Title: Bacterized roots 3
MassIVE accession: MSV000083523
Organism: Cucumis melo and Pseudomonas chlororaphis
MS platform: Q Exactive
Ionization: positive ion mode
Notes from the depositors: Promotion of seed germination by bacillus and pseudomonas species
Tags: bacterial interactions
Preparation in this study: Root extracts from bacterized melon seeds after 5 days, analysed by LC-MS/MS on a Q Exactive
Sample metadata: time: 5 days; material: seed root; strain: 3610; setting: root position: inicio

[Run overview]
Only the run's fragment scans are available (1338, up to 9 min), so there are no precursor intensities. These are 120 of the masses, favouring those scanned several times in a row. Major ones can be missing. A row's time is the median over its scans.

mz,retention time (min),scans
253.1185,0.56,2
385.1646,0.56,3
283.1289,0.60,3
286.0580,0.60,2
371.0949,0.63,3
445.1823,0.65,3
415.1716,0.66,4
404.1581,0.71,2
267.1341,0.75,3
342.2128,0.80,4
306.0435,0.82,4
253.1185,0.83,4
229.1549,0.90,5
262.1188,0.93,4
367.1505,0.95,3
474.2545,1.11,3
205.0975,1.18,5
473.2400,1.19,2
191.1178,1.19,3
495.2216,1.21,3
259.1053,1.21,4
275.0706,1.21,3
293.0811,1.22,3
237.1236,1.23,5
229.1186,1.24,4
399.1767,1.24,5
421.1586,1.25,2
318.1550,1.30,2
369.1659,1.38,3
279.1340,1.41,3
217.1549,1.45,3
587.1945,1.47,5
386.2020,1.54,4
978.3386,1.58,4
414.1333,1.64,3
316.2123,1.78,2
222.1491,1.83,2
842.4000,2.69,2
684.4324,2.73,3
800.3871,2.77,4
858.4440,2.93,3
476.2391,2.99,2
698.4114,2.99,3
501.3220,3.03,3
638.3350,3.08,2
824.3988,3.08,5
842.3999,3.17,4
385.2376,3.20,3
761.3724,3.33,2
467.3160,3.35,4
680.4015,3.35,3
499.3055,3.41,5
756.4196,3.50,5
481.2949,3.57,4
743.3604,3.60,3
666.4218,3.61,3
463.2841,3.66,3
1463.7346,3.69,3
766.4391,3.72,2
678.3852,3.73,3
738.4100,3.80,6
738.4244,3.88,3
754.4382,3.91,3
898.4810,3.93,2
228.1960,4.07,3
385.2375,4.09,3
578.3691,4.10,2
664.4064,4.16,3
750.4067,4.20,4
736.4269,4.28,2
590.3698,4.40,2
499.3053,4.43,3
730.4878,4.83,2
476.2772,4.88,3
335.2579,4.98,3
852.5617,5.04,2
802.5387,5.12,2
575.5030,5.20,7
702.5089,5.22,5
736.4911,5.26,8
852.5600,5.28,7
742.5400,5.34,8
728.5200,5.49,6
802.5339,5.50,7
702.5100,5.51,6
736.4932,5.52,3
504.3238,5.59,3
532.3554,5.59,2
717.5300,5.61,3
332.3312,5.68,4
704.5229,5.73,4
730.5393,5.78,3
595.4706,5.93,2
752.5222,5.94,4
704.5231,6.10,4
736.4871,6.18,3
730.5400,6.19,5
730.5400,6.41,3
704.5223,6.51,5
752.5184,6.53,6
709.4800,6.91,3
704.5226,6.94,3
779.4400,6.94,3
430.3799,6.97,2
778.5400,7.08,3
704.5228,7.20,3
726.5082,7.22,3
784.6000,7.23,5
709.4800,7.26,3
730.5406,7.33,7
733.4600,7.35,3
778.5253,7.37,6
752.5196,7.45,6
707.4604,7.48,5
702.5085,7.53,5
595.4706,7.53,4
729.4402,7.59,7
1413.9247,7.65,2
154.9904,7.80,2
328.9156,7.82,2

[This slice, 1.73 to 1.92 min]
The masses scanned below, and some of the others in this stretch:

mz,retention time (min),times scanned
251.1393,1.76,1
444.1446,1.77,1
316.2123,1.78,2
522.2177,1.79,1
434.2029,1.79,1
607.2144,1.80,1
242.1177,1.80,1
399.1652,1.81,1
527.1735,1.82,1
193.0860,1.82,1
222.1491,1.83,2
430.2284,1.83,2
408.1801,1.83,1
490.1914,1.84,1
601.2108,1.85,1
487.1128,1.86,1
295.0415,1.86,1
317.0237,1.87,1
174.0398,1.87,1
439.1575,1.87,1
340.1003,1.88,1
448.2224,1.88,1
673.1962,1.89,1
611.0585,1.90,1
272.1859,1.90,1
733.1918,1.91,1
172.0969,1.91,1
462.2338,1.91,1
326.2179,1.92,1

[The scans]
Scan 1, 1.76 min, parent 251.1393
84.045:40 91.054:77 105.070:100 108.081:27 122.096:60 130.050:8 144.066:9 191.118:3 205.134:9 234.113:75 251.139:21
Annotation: Ion C13H19N2O3+, likely [M+H]+ of C13H18N2O3; structure open.
Fragment ions: 251.139: C13H19N2O3+ (precursor); 234.113: C13H16NO3+ loss of NH3; 205.134: C12H17N2O+ loss of CH2O2; 144.066: C6H10NO3+; 130.050: C5H8NO3+; 122.096: C8H12N+; 108.081: C7H10N+; 105.070: C8H9+; 91.054: C7H7+; 84.045: C4H6NO+
Structure candidates for C13H18N2O3 [M+H]+, most likely first: 2-amino-5-oxo-5-(2-phenylethylamino)pentanoic acid, NC(CCC(=O)NCCc1ccccc1)C(=O)O (in silico) (0.23); other (0.77)

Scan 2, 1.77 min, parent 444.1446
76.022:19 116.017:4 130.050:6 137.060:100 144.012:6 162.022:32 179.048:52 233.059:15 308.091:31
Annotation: Level 2: C18H25N3O8S | [M+H]+ | COc1cc(CNC(CCC(=O)NC(CS)C(=O)NCC(=O)O)C(=O)O)ccc1O.
Fragment ions: 308.091: C10H18N3O6S+ (piece *NC(CCC(=O)NC(CS)C(=O)NCC(=O)O)C(=O)O); 162.022: C5H8NO3S+ (piece *C(CS)C(=O)NCC(=O)O); 144.012: C5H6NO2S+; 137.060: C8H9O2+ (piece *Cc1ccc(O)c(OC)c1); 130.050: C5H8NO3+; 116.017: C4H6NOS+; 76.022: C2H6NS+

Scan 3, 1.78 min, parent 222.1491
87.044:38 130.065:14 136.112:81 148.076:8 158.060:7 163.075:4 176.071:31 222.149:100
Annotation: The ion is C13H20NO2+.
Fragment ions: 222.149: C13H20NO2+ (precursor); 163.075: C10H11O2+ loss of C3H9N; 148.076: C9H10NO+ loss of C4H10O; 136.112: C9H14N+ loss of C4H6O2; 87.044: C4H7O2+

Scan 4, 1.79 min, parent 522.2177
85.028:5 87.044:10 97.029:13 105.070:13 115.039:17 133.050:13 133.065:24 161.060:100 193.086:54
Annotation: Ion C22H36NO13+, likely [M+NH4]+ of C22H32O13; structure open. Class: Organooxygen compounds.
Fragment ions: 193.086: C11H13O3+; 161.060: C10H9O2+; 133.065: C9H9O+; 133.050: C5H9O4+; 115.039: C5H7O3+; 105.070: C8H9+; 97.029: C5H5O2+; 87.044: C4H7O2+; 85.028: C4H5O2+
Structure candidates for C22H32O13 [M+NH4]+, most likely first: Tinosinen, COc1cc(C=CCO)cc(OC)c1OC1OC(CO)C(O)C(OC2OCC(O)(CO)C2O)C1O (0.28); COc1cc(C=CCO)cc(OC)c1OC1OC(CO)C(O)C(O)C1OC1OCC(O)(CO)C1O (0.19); COc1cc(C=CCO)cc(OC2OC(CO)C(O)C(O)C2OC2OCC(O)(CO)C2O)c1OC (0.05); COc1cc(C=CCO)cc(OC)c1OC1OCC(O)(COC2OC(CO)C(O)C(O)C2O)C1O (0.05); COc1cc(C=CCO)cc(OC)c1OC1OC(COC2OCC(O)(CO)C2O)C(O)C(O)C1O (0.05); other (0.38)

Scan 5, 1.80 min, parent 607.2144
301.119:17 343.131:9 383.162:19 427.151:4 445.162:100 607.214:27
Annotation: Mass differences fit C6H10O5 to 445.162. Tentative formulas, best first: C31H36NaO11+, score 0.41. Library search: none.

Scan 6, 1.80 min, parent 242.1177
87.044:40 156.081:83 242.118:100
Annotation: Ion C15H16NO2+, likely [M]+ of C15H16NO2; structure open. Class: Pyridines and derivatives.
Fragment ions: 242.118: C15H16NO2+ (precursor); 156.081: C11H10N+ loss of C4H6O2; 87.044: C4H7O2+
Structure candidates for C15H16NO2 [M]+, most likely first: O=C(O)CCC[n+]1ccc(-c2ccccc2)cc1 (in silico) (0.22); other (0.78)

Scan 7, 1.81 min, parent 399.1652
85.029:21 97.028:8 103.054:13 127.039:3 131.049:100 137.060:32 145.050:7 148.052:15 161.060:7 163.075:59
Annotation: [M+H-H2O]+ of C19H28O10; a weak lead is COc1cc(C=CCO)ccc1OC(CO)COC1OC(CO)C(O)C(O)C1O or something close to it.
Fragment ions: 163.075: C10H11O2+; 161.060: C10H9O2+; 148.052: C9H8O2+•; 145.050: C6H9O4+; 137.060: C8H9O2+; 131.049: C9H7O+; 103.054: C8H7+; 97.028: C5H5O2+; 85.029: C4H5O2+
Structure candidates for C19H28O10 [M+H-H2O]+, most likely first: COc1cc(C=CCO)ccc1OC(CO)COC1OC(CO)C(O)C(O)C1O (0.14); COc1cc(C=CCOC(CO)COC2OC(CO)C(O)C(O)C2O)ccc1O (0.04); other (0.82)

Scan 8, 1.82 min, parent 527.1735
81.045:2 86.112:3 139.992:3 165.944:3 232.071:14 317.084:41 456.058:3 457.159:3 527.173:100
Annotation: Appears at about the same time as scan 4, and together they fit one molecule, C22H32O13, as [M+NH4]+ there and [M+Na]+ here. The ion is then C22H32NaO13+.
Fragment ions: 527.173: C22H32NaO13+ (precursor); 317.084: C11H18NaO9+; 232.071: C11H13NaO4+•
Structure candidates for C22H32O13 [M+Na]+, most likely first: COc1cc(C=CCO)cc(OC)c1OC1OC(CO)C(O)C(O)C1OC1OCC(O)(CO)C1O (0.39); Tinosinen, COc1cc(C=CCO)cc(OC)c1OC1OC(CO)C(O)C(OC2OCC(O)(CO)C2O)C1O (0.13); COc1cc(C=CCO)cc(OC)c1OC1OCC(O)(COC2OC(CO)C(O)C(O)C2O)C1O (0.08); COc1cc(C=CCO)cc(OC)c1OC1OC(CO)C(O)C(OC2OCC(O)(OC)C2O)C1O (0.04); other (0.36)

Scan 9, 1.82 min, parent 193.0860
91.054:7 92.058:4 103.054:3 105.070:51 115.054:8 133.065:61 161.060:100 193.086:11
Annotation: The ion is C11H13O3+. Class: Phenols.
Fragment ions: 193.086: C11H13O3+ (precursor); 161.060: C10H9O2+ loss of CH4O; 133.065: C9H9O+ loss of C2H4O2; 115.054: C9H7+ loss of C2H6O3; 105.070: C8H9+ loss of C3H4O3; 91.054: C7H7+

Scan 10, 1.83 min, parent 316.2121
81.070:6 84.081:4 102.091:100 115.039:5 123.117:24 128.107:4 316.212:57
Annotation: Ion C16H30NO5+, likely [M+H]+ of C16H29NO5; structure open.
Fragment ions: 316.212: C16H30NO5+ (precursor); 128.107: C7H14NO+; 123.117: C9H15+; 115.039: C5H7O3+; 102.091: C5H12NO+; 84.081: C5H10N+; 81.070: C6H9+
Structure candidates for C16H29NO5 [M+H]+, most likely first: COC(=O)CCC(=O)OCCN1C(C)(C)CC(O)CC1(C)C (0.11); CC1(C)CC(OC(=O)CCCC(=O)O)CC(C)(C)N1CCO (in silico) (0.03); COC(=O)CCC(=O)OC1CC(C)(C)N(CCO)C(C)(C)C1 (in silico) (0.03); other (0.83)

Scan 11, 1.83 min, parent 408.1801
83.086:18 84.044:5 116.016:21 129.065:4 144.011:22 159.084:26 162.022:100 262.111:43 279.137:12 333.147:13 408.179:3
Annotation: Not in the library, but it fragments like S-hexyl-glutathione (CCCCCCSCC(NC(=O)CCC(N)C(=O)O)C(=O)NCC(=O)O) offset by +15.9949 = +O. So [M+H]+ of C16H29N3O7S. Treat the relationship as a lead only.
Fragment ions: 408.179: C16H30N3O7S+ (precursor); 333.147: C14H25N2O5S+ loss of C2H5NO2; 279.137: C11H23N2O4S+; 262.111: C11H20NO4S+; 162.022: C5H8NO3S+; 159.084: C8H15OS+; 144.011: C5H6NO2S+; 129.065: C5H9N2O2+; 116.016: C4H6NOS+; 84.044: C4H6NO+; 83.086: C6H11+

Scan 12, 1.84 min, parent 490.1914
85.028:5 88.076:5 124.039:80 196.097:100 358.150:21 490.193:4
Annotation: The ion is C21H32NO12+. Class: Pyridines and derivatives.
Fragment ions: 490.193: C21H32NO12+ (precursor); 358.150: C16H24NO8+; 196.097: C10H14NO3+; 124.039: C6H6NO2+; 88.076: C4H10NO+; 85.028: C4H5O2+

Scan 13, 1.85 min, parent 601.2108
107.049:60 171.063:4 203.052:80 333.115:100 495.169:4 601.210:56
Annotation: Ion C25H38NaO15+, likely [M+Na]+ of C25H38O15; structure open. Class: Organooxygen compounds.
Fragment ions: 601.210: C25H38NaO15+ (precursor); 495.169: C18H32NaO14+; 333.115: C12H22NaO9+; 203.052: C6H12NaO6+; 171.063: C6H12NaO4+; 107.049: C7H7O+
Structure candidates for C25H38O15 [M+Na]+, most likely first: CCC(C)(OC1OC(CO)C(O)C(O)C1O)C(O)C(=O)OCc1ccc(OC2OC(CO)C(O)C(O)C2O)cc1 (in silico) (0.11); CCC(C)(O)C(OC1OC(CO)C(O)C(O)C1O)C(=O)OCc1ccc(OC2OC(CO)C(O)C(O)C2O)cc1 (in silico) (0.03); other (0.86)

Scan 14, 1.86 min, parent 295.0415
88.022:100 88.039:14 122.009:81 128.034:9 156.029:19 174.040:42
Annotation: Best ion formula, uncertain: C9H15N2O5S2+. Another ion of the same compound would help confirm this.
Fragment ions: 156.029: C6H6NO4+; 128.034: C5H6NO3+; 88.039: C3H6NO2+; 88.022: C3H6NS+

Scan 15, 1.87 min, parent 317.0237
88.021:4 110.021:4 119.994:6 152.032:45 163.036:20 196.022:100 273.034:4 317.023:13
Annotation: Best ion formula, uncertain: C9H14N2NaO5S2+. Class: Carboxylic acids and derivatives.
Fragment ions: 317.023: C9H14N2NaO5S2+ (precursor); 273.034: C8H14N2NaO3S2+ loss of CO2; 152.032: C5H7NNaO3+; 110.021: C3H5NNaO2+

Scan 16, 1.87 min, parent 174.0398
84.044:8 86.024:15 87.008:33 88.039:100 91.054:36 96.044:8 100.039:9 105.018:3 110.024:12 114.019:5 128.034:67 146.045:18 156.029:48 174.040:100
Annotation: The ion is C6H8NO5+.
Fragment ions: 174.040: C6H8NO5+ (precursor); 156.029: C6H6NO4+ loss of H2O; 146.045: C5H8NO4+ loss of CO; 128.034: C5H6NO3+ loss of CH2O2; 114.019: C4H4NO3+ loss of C2H4O2; 110.024: C5H4NO2+ loss of CH2O2 + H2O; 100.039: C4H6NO2+ loss of C2H2O3; 96.044: C5H6NO+ loss of CH2O4; 88.039: C3H6NO2+ loss of C3H2O3; 87.008: C3H3O3+ loss of C3H5NO2; 86.024: C3H4NO2+ loss of C3H4O3; 84.044: C4H6NO+ loss of C2H2O4

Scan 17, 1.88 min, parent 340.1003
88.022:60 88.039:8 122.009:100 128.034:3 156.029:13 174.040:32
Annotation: Small ions: 88.039 C3H6NO2+. Tentative formulas, best first: C11H22N3O5S2+, score 0.33. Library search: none.

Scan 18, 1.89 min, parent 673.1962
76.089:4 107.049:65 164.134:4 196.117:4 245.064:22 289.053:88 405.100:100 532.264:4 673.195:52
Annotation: Ion C27H38NaO18+, likely [M+Na]+ of C27H38O18; structure open.
Fragment ions: 673.195: C27H38NaO18+ (precursor); 405.100: C14H22NaO12+; 289.053: C9H14NaO9+; 245.064: C8H14NaO7+; 107.049: C7H7O+

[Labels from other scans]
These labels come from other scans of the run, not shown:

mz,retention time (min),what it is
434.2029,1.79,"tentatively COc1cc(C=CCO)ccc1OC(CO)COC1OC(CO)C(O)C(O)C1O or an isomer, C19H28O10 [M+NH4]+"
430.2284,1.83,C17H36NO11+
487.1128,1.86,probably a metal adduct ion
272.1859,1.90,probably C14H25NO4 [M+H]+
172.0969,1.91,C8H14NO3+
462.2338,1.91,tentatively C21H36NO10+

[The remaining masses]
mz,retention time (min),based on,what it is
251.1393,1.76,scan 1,probably C13H18N2O3 [M+H]+
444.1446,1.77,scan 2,"putatively COc1cc(CNC(CCC(=O)NC(CS)C(=O)NCC(=O)O)C(=O)O)ccc1O, C18H25N3O8S [M+H]+"
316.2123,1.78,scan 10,probably C16H29NO5 [M+H]+
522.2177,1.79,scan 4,probably C22H32O13 [M+NH4]+
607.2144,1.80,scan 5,unknown
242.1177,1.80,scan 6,probably C15H16NO2 [M]+
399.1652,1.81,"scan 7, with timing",probably [M+H-H2O]+ of the molecule that gives 434.2029 (tentatively COc1cc(C=CCO)ccc1OC(CO)COC1OC(CO)C(O)C(O)C1O or an isomer)
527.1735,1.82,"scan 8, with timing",probably [M+Na]+ of the molecule that gives 522.2177 (C22H32O13)
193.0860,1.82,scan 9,C11H13O3+
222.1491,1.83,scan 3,C13H20NO2+
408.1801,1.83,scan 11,probably C16H29N3O7S [M+H]+
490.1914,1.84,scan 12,C21H32NO12+
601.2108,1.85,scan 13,probably C25H38O15 [M+Na]+
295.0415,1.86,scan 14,tentatively C9H15N2O5S2+
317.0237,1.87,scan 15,tentatively C9H14N2NaO5S2+
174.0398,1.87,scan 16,C6H8NO5+
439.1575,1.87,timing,probably [M+Na]+ of the molecule that gives 434.2029 (tentatively COc1cc(C=CCO)ccc1OC(CO)COC1OC(CO)C(O)C(O)C1O or an isomer)
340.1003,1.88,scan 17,unknown
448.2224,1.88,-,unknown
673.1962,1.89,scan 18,probably C27H38O18 [M+Na]+
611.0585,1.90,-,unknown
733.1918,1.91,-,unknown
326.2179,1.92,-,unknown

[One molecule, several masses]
- At 1.79 min, 2 masses probably come from one molecule, C22H32O13: 522.2177 [M+NH4]+ and 527.1735 [M+Na]+.
- At 1.79 min, 3 masses probably come from one molecule, tentatively COc1cc(C=CCO)ccc1OC(CO)COC1OC(CO)C(O)C(O)C1O or an isomer (C19H28O10): 434.2029 [M+NH4]+, 439.1575 [M+Na]+ and 399.1652 [M+H-H2O]+.